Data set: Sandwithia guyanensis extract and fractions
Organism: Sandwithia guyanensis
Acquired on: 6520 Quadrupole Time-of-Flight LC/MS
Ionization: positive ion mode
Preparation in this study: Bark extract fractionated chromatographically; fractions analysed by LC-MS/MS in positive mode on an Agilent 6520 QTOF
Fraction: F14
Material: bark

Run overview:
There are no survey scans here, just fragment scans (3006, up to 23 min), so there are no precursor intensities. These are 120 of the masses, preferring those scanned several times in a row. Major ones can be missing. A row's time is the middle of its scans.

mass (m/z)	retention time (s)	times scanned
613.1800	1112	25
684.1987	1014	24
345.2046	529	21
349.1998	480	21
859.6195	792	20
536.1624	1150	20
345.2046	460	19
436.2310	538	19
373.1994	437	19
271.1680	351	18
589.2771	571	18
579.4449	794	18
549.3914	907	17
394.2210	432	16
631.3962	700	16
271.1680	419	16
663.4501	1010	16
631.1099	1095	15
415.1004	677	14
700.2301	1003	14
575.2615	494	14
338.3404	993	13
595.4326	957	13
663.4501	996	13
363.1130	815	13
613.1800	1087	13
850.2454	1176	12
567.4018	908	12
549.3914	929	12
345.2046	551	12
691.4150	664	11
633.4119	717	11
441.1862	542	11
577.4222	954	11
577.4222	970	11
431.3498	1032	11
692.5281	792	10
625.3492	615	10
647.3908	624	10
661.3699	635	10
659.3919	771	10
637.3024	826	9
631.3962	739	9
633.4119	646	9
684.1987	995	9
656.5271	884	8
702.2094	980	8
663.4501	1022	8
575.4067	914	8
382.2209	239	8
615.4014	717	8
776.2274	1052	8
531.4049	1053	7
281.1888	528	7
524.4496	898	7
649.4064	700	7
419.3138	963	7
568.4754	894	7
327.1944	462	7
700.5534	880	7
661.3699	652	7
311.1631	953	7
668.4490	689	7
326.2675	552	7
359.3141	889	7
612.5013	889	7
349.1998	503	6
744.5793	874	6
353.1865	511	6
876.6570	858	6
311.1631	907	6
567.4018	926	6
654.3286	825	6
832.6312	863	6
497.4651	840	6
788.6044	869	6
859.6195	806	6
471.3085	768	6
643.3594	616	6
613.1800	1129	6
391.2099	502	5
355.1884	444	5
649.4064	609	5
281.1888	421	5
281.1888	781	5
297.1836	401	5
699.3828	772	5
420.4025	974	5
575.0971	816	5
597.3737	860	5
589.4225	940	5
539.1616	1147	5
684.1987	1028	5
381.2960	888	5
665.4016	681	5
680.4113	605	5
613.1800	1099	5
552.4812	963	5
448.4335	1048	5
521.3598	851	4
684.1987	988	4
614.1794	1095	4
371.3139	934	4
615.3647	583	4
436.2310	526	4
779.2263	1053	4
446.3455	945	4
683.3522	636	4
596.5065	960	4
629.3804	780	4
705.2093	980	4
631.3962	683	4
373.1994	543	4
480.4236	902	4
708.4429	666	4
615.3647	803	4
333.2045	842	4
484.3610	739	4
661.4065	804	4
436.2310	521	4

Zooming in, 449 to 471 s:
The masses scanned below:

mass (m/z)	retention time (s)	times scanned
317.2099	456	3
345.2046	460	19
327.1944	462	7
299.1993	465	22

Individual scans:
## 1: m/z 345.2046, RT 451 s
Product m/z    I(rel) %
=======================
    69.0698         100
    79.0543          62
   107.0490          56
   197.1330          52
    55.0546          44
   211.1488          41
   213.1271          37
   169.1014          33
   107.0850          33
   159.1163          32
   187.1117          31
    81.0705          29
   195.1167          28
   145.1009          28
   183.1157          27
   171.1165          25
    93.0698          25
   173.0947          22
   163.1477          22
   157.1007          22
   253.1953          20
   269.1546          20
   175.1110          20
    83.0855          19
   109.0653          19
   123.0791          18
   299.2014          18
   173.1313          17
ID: The ion is C21H29O4+.
Fragment ions: 55.0546 C4H7+ | 69.0698 C5H9+ | 79.0543 C6H7+ | 81.0705 C6H9+ | 83.0855 C6H11+ | 93.0698 C7H9+ | 107.0490 C7H7O+ | 107.0850 C8H11+ | 109.0653 C7H9O+ | 145.1009 C11H13+ | 157.1007 C12H13+ | 159.1163 C12H15+ | 163.1477 C12H19+ | 169.1014 C13H13+ | 171.1165 C13H15+ | 175.1110 C12H15O+ | 187.1117 C13H15O+ | 195.1167 C15H15+ | 197.1330 C15H17+ | 211.1488 C16H19+ | 213.1271 C15H17O+ | 253.1953 C19H25+ | 269.1546 C18H21O2+ | 299.2014 C20H27O2+

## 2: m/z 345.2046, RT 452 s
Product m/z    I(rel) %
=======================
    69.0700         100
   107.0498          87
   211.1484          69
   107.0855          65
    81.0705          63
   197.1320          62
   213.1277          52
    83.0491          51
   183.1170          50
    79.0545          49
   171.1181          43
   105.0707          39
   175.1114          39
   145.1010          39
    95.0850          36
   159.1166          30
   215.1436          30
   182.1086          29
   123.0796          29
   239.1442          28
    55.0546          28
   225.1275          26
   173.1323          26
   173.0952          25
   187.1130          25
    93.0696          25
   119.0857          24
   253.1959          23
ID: The ion is C21H29O4+.
Fragment ions: 55.0546 C4H7+ | 69.0700 C5H9+ | 79.0545 C6H7+ | 81.0705 C6H9+ | 83.0491 C5H7O+ | 93.0696 C7H9+ | 95.0850 C7H11+ | 105.0707 C8H9+ | 107.0498 C7H7O+ | 107.0855 C8H11+ | 119.0857 C9H11+ | 123.0796 C8H11O+ | 145.1010 C11H13+ | 159.1166 C12H15+ | 173.1323 C13H17+ | 175.1114 C12H15O+ | 182.1086 C14H14+• | 183.1170 C14H15+ | 197.1320 C15H17+ | 211.1484 C16H19+ | 213.1277 C15H17O+ | 215.1436 C15H19O+ | 225.1275 C16H17O+ | 239.1442 C17H19O+ | 253.1959 C19H25+

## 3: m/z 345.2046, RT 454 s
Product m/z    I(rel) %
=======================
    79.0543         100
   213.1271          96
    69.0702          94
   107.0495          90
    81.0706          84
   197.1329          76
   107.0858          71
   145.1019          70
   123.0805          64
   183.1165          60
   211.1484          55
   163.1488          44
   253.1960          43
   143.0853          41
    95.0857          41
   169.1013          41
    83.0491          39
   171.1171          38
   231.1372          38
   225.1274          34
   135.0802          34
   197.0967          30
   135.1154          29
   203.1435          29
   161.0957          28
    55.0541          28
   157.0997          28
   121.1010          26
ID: The ion is C21H29O4+.
Fragment ions: 55.0541 C4H7+ | 69.0702 C5H9+ | 79.0543 C6H7+ | 81.0706 C6H9+ | 83.0491 C5H7O+ | 95.0857 C7H11+ | 107.0495 C7H7O+ | 107.0858 C8H11+ | 121.1010 C9H13+ | 123.0805 C8H11O+ | 135.0802 C9H11O+ | 143.0853 C11H11+ | 145.1019 C11H13+ | 161.0957 C11H13O+ | 163.1488 C12H19+ | 169.1013 C13H13+ | 171.1171 C13H15+ | 183.1165 C14H15+ | 197.0967 C14H13O+ | 197.1329 C15H17+ | 203.1435 C14H19O+ | 211.1484 C16H19+ | 213.1271 C15H17O+ | 225.1274 C16H17O+ | 231.1372 C15H19O2+ | 253.1960 C19H25+

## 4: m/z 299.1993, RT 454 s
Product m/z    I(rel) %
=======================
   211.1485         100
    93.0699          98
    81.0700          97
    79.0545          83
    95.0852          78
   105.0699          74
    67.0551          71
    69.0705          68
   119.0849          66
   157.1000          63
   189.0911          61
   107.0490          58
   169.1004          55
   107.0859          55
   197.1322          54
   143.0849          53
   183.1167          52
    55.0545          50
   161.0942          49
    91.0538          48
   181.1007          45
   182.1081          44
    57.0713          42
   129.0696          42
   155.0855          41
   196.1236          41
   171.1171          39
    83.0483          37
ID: The ion is C20H27O2+.
Fragment ions: 55.0545 C4H7+ | 67.0551 C5H7+ | 69.0705 C5H9+ | 79.0545 C6H7+ | 81.0700 C6H9+ | 83.0483 C5H7O+ | 91.0538 C7H7+ | 93.0699 C7H9+ | 95.0852 C7H11+ | 105.0699 C8H9+ | 107.0490 C7H7O+ | 107.0859 C8H11+ | 119.0849 C9H11+ | 129.0696 C10H9+ | 143.0849 C11H11+ | 155.0855 C12H11+ | 169.1004 C13H13+ | 171.1171 C13H15+ | 181.1007 C14H13+ | 182.1081 C14H14+• | 183.1167 C14H15+ | 189.0911 C12H13O2+ | 197.1322 C15H17+ | 211.1485 C16H19+

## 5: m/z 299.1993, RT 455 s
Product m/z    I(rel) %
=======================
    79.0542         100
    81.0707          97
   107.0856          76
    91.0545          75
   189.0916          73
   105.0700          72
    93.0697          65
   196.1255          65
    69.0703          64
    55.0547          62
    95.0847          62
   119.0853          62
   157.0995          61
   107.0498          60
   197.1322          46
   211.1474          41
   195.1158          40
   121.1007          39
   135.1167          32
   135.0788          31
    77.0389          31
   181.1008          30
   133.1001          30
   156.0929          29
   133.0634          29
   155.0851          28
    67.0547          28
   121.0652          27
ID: The ion is C20H27O2+.
Fragment ions: 55.0547 C4H7+ | 67.0547 C5H7+ | 69.0703 C5H9+ | 77.0389 C6H5+ | 79.0542 C6H7+ | 81.0707 C6H9+ | 91.0545 C7H7+ | 93.0697 C7H9+ | 95.0847 C7H11+ | 105.0700 C8H9+ | 107.0498 C7H7O+ | 107.0856 C8H11+ | 119.0853 C9H11+ | 121.0652 C8H9O+ | 121.1007 C9H13+ | 135.1167 C10H15+ | 155.0851 C12H11+ | 156.0929 C12H12+• | 181.1008 C14H13+ | 189.0916 C12H13O2+ | 196.1255 C15H16+• | 197.1322 C15H17+ | 211.1474 C16H19+

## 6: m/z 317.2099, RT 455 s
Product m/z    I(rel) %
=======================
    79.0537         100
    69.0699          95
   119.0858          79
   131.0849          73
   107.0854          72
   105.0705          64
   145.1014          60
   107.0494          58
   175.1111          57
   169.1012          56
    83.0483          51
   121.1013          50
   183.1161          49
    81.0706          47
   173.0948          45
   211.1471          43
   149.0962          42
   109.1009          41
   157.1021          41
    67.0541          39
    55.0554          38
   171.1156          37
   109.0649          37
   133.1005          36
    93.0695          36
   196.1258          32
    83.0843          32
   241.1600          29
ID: Likely formula C20H28O3 ([M+H]+, ion C20H29O3+).
Fragment ions: 67.0541 C5H7+ | 69.0699 C5H9+ | 79.0537 C6H7+ | 81.0706 C6H9+ | 83.0483 C5H7O+ | 93.0695 C7H9+ | 105.0705 C8H9+ | 107.0494 C7H7O+ | 107.0854 C8H11+ | 109.0649 C7H9O+ | 109.1009 C8H13+ | 119.0858 C9H11+ | 121.1013 C9H13+ | 131.0849 C10H11+ | 133.1005 C10H13+ | 145.1014 C11H13+ | 149.0962 C10H13O+ | 157.1021 C12H13+ | 169.1012 C13H13+ | 175.1111 C12H15O+ | 183.1161 C14H15+
Structure candidates for C20H28O3 [M+H]+, most likely first: hydroxyretinoate, CC(C=CC1=C(C)C(O)CCC1(C)C)=CC=CC(C)=CC(=O)O: 16% | C=CC1(C)CC2CCC3C(C)(C(=O)O)CCCC3(C)C2=CC1=O: 7% | C=CC1(C)CC2=CCC3C(C)(C)C(O)C(=O)CC3(C)C2CC1=O: 4% | something else: 73%

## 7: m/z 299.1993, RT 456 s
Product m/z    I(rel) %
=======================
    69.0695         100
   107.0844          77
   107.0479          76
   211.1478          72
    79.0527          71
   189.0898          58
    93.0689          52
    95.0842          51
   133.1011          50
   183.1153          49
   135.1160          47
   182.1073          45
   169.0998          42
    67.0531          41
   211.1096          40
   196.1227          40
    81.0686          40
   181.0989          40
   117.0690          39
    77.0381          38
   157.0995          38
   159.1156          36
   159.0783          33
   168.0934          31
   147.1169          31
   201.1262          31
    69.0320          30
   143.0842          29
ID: Ion formula probably C20H27O2+.

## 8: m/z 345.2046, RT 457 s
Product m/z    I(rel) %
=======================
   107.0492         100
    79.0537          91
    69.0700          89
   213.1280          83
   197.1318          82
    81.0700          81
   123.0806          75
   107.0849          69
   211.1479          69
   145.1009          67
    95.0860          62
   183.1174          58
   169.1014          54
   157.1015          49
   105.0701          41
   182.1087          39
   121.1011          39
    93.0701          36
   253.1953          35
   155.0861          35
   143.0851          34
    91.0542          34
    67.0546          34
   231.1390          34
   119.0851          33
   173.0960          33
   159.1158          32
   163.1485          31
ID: The ion is C21H29O4+.
Fragment ions: 67.0546 C5H7+ | 69.0700 C5H9+ | 79.0537 C6H7+ | 81.0700 C6H9+ | 91.0542 C7H7+ | 93.0701 C7H9+ | 95.0860 C7H11+ | 105.0701 C8H9+ | 107.0492 C7H7O+ | 107.0849 C8H11+ | 119.0851 C9H11+ | 121.1011 C9H13+ | 123.0806 C8H11O+ | 143.0851 C11H11+ | 145.1009 C11H13+ | 155.0861 C12H11+ | 157.1015 C12H13+ | 163.1485 C12H19+ | 169.1014 C13H13+ | 173.0960 C12H13O+ | 182.1087 C14H14+• | 183.1174 C14H15+ | 197.1318 C15H17+ | 211.1479 C16H19+ | 213.1280 C15H17O+ | 231.1390 C15H19O2+ | 253.1953 C19H25+

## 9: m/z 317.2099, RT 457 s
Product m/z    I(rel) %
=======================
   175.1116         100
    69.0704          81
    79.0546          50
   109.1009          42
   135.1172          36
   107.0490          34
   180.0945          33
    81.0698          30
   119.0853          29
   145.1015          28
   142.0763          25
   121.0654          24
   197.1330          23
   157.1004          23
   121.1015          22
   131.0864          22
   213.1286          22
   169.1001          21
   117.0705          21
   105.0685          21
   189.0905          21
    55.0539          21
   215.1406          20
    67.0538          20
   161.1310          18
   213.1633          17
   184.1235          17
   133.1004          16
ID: Likely formula C20H28O3 ([M+H]+, ion C20H29O3+).
Fragment ions: 55.0539 C4H7+ | 67.0538 C5H7+ | 69.0704 C5H9+ | 79.0546 C6H7+ | 81.0698 C6H9+ | 107.0490 C7H7O+ | 109.1009 C8H13+ | 117.0705 C9H9+ | 119.0853 C9H11+ | 121.0654 C8H9O+ | 121.1015 C9H13+ | 131.0864 C10H11+ | 133.1004 C10H13+ | 135.1172 C10H15+ | 145.1015 C11H13+ | 157.1004 C12H13+ | 175.1116 C12H15O+ | 189.0905 C12H13O2+ | 197.1330 C15H17+ | 213.1633 C16H21+
Structure candidates for C20H28O3 [M+H]+, most likely first: C=CC1(C)CC2CCC3C(C)(C(=O)O)CCCC3(C)C2=CC1=O: 27% | Pisiferic acid, CC(C)c1cc2c(cc1O)C1(C(=O)O)CCCC(C)(C)C1CC2: 17% | hydroxyretinoate, CC(C=CC1=C(C)C(O)CCC1(C)C)=CC=CC(C)=CC(=O)O: 6% | CC(C)(O)c1ccc2c(c1)CCC1C(C)(C(=O)O)CCCC21C: 5% | something else: 45%

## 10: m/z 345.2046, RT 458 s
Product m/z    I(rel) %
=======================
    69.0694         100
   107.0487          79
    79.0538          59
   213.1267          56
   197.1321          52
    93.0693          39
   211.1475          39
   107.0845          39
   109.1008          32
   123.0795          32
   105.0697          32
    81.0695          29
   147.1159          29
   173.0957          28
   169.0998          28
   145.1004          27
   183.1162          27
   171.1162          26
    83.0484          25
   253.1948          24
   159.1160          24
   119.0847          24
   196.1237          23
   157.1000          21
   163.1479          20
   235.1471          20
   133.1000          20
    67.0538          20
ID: Likely formula C21H28O4 ([M+H]+, ion C21H29O4+).
Fragment ions: 67.0538 C5H7+ | 69.0694 C5H9+ | 79.0538 C6H7+ | 81.0695 C6H9+ | 83.0484 C5H7O+ | 93.0693 C7H9+ | 105.0697 C8H9+ | 107.0487 C7H7O+ | 109.1008 C8H13+ | 119.0847 C9H11+ | 123.0795 C8H11O+ | 145.1004 C11H13+ | 147.1159 C11H15+ | 159.1160 C12H15+ | 163.1479 C12H19+ | 171.1162 C13H15+ | 173.0957 C12H13O+ | 183.1162 C14H15+ | 197.1321 C15H17+ | 211.1475 C16H19+ | 213.1267 C15H17O+ | 253.1948 C19H25+

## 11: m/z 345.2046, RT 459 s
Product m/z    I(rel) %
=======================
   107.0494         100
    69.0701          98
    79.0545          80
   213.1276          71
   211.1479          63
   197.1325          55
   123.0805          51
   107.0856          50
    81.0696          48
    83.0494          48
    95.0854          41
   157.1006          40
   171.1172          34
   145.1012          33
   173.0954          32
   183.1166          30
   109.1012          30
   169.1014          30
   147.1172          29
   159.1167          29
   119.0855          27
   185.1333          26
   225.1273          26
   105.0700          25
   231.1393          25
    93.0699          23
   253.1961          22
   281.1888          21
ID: The ion is C21H29O4+.
Fragment ions: 69.0701 C5H9+ | 79.0545 C6H7+ | 81.0696 C6H9+ | 83.0494 C5H7O+ | 93.0699 C7H9+ | 95.0854 C7H11+ | 105.0700 C8H9+ | 107.0494 C7H7O+ | 107.0856 C8H11+ | 109.1012 C8H13+ | 119.0855 C9H11+ | 123.0805 C8H11O+ | 145.1012 C11H13+ | 147.1172 C11H15+ | 157.1006 C12H13+ | 159.1167 C12H15+ | 169.1014 C13H13+ | 171.1172 C13H15+ | 173.0954 C12H13O+ | 183.1166 C14H15+ | 185.1333 C14H17+ | 197.1325 C15H17+ | 211.1479 C16H19+ | 213.1276 C15H17O+ | 225.1273 C16H17O+ | 253.1961 C19H25+ | 281.1888 C20H25O+

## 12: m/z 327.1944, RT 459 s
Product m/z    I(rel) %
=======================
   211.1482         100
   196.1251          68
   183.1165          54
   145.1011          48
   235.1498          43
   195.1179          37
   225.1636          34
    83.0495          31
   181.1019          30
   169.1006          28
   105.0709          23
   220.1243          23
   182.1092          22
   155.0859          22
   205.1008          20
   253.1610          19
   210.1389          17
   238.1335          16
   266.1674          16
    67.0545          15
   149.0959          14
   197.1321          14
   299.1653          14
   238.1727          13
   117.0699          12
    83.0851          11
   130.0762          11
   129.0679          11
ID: The ion is C21H27O3+. This ion alone may not settle the call.
Fragment ions: 67.0545 C5H7+ | 83.0495 C5H7O+ | 83.0851 C6H11+ | 105.0709 C8H9+ | 117.0699 C9H9+ | 145.1011 C11H13+ | 149.0959 C10H13O+ | 155.0859 C12H11+ | 169.1006 C13H13+ | 181.1019 C14H13+ | 182.1092 C14H14+• | 183.1165 C14H15+ | 195.1179 C15H15+ | 196.1251 C15H16+• | 197.1321 C15H17+ | 211.1482 C16H19+ | 220.1243 C17H16+• | 225.1636 C17H21+ | 238.1727 C18H22+• | 266.1674 C19H22O+• | 299.1653 C19H23O3+

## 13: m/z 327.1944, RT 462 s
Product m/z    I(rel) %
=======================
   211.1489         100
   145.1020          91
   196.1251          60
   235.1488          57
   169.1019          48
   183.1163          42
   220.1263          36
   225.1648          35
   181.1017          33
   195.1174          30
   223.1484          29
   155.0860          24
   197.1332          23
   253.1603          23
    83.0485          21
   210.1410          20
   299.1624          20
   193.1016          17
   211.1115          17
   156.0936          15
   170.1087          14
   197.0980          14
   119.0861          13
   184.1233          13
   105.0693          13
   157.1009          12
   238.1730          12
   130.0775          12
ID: The ion is C21H27O3+.
Fragment ions: 83.0485 C5H7O+ | 105.0693 C8H9+ | 119.0861 C9H11+ | 130.0775 C10H10+• | 145.1020 C11H13+ | 155.0860 C12H11+ | 156.0936 C12H12+• | 157.1009 C12H13+ | 169.1019 C13H13+ | 170.1087 C13H14+• | 181.1017 C14H13+ | 183.1163 C14H15+ | 193.1016 C15H13+ | 195.1174 C15H15+ | 196.1251 C15H16+• | 197.1332 C15H17+ | 210.1410 C16H18+• | 211.1115 C15H15O+ | 211.1489 C16H19+ | 223.1484 C17H19+ | 225.1648 C17H21+ | 235.1488 C18H19+

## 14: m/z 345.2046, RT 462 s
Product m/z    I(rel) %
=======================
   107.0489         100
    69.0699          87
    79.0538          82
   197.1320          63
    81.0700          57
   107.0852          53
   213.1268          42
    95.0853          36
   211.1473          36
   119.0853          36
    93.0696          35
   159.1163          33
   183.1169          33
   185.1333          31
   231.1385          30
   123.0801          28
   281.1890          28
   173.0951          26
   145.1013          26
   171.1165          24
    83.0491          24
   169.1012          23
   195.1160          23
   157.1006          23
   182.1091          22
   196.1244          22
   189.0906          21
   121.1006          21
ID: The ion is C21H29O4+.
Fragment ions: 69.0699 C5H9+ | 79.0538 C6H7+ | 81.0700 C6H9+ | 83.0491 C5H7O+ | 93.0696 C7H9+ | 95.0853 C7H11+ | 107.0489 C7H7O+ | 107.0852 C8H11+ | 119.0853 C9H11+ | 121.1006 C9H13+ | 123.0801 C8H11O+ | 145.1013 C11H13+ | 157.1006 C12H13+ | 159.1163 C12H15+ | 169.1012 C13H13+ | 171.1165 C13H15+ | 182.1091 C14H14+• | 183.1169 C14H15+ | 185.1333 C14H17+ | 189.0906 C12H13O2+ | 195.1160 C15H15+ | 196.1244 C15H16+• | 197.1320 C15H17+ | 211.1473 C16H19+ | 213.1268 C15H17O+ | 231.1385 C15H19O2+ | 281.1890 C20H25O+

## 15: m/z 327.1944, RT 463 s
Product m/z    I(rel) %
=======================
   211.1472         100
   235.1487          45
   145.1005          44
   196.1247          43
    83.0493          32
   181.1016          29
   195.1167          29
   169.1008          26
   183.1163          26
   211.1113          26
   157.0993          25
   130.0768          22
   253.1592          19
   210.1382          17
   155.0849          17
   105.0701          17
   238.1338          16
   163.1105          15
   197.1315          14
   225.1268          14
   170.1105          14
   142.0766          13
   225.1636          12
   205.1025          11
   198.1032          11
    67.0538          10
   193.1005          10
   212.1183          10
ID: The ion is C21H27O3+.
Fragment ions: 67.0538 C5H7+ | 83.0493 C5H7O+ | 105.0701 C8H9+ | 130.0768 C10H10+• | 145.1005 C11H13+ | 155.0849 C12H11+ | 169.1008 C13H13+ | 181.1016 C14H13+ | 183.1163 C14H15+ | 193.1005 C15H13+ | 195.1167 C15H15+ | 196.1247 C15H16+• | 198.1032 C14H14O+• | 211.1113 C15H15O+ | 225.1268 C16H17O+ | 225.1636 C17H21+ | 235.1487 C18H19+ | 253.1592 C18H21O+

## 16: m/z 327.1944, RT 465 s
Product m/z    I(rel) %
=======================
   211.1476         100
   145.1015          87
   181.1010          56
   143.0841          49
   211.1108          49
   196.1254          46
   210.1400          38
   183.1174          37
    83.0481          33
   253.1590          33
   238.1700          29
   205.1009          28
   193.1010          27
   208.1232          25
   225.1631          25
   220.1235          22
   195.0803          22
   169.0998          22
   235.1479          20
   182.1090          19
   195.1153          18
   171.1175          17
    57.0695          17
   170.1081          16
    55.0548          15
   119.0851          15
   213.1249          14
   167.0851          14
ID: The ion is C21H27O3+.
Fragment ions: 55.0548 C4H7+ | 57.0695 C4H9+ | 119.0851 C9H11+ | 145.1015 C11H13+ | 167.0851 C13H11+ | 170.1081 C13H14+• | 171.1175 C13H15+ | 181.1010 C14H13+ | 182.1090 C14H14+• | 183.1174 C14H15+ | 193.1010 C15H13+ | 195.0803 C14H11O+ | 196.1254 C15H16+• | 210.1400 C16H18+• | 211.1476 C16H19+ | 225.1631 C17H21+ | 235.1479 C18H19+ | 253.1590 C18H21O+

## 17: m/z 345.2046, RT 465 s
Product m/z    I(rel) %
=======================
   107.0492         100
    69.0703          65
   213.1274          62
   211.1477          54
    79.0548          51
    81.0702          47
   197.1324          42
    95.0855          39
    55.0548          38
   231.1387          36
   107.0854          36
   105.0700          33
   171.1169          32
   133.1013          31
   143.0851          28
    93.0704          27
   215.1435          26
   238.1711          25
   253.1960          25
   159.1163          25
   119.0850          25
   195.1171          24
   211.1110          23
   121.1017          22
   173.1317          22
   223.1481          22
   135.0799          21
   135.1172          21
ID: The ion is C21H29O4+.
Fragment ions: 55.0548 C4H7+ | 69.0703 C5H9+ | 79.0548 C6H7+ | 81.0702 C6H9+ | 93.0704 C7H9+ | 95.0855 C7H11+ | 105.0700 C8H9+ | 107.0492 C7H7O+ | 107.0854 C8H11+ | 119.0850 C9H11+ | 121.1017 C9H13+ | 133.1013 C10H13+ | 135.0799 C9H11O+ | 135.1172 C10H15+ | 143.0851 C11H11+ | 159.1163 C12H15+ | 171.1169 C13H15+ | 173.1317 C13H17+ | 195.1171 C15H15+ | 197.1324 C15H17+ | 211.1110 C15H15O+ | 211.1477 C16H19+ | 213.1274 C15H17O+ | 215.1435 C15H19O+ | 223.1481 C17H19+ | 231.1387 C15H19O2+ | 238.1711 C18H22+• | 253.1960 C19H25+

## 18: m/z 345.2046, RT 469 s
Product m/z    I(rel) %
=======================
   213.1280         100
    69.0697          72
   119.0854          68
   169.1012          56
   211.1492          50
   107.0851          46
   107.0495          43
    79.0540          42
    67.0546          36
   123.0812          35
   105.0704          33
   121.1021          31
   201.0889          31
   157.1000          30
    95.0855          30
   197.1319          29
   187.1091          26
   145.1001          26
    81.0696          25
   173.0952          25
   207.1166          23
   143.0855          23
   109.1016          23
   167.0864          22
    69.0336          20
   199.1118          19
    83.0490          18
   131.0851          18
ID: Likely formula C21H28O4 ([M+H]+, ion C21H29O4+).
Fragment ions: 67.0546 C5H7+ | 69.0336 C4H5O+ | 69.0697 C5H9+ | 79.0540 C6H7+ | 81.0696 C6H9+ | 83.0490 C5H7O+ | 95.0855 C7H11+ | 105.0704 C8H9+ | 107.0495 C7H7O+ | 107.0851 C8H11+ | 109.1016 C8H13+ | 119.0854 C9H11+ | 121.1021 C9H13+ | 123.0812 C8H11O+ | 131.0851 C10H11+ | 143.0855 C11H11+ | 167.0864 C13H11+ | 169.1012 C13H13+ | 197.1319 C15H17+ | 199.1118 C14H15O+ | 213.1280 C15H17O+

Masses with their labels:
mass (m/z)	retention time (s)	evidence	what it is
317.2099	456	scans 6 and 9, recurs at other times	probably C20H28O3 [M+H]+ (perhaps background, or a peak's tail)
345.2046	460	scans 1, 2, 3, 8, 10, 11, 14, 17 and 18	probably C21H28O4 [M+H]+
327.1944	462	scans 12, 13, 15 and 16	probably C21H27O3+
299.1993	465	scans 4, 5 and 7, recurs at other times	C20H27O2+ (perhaps background, or a peak's tail)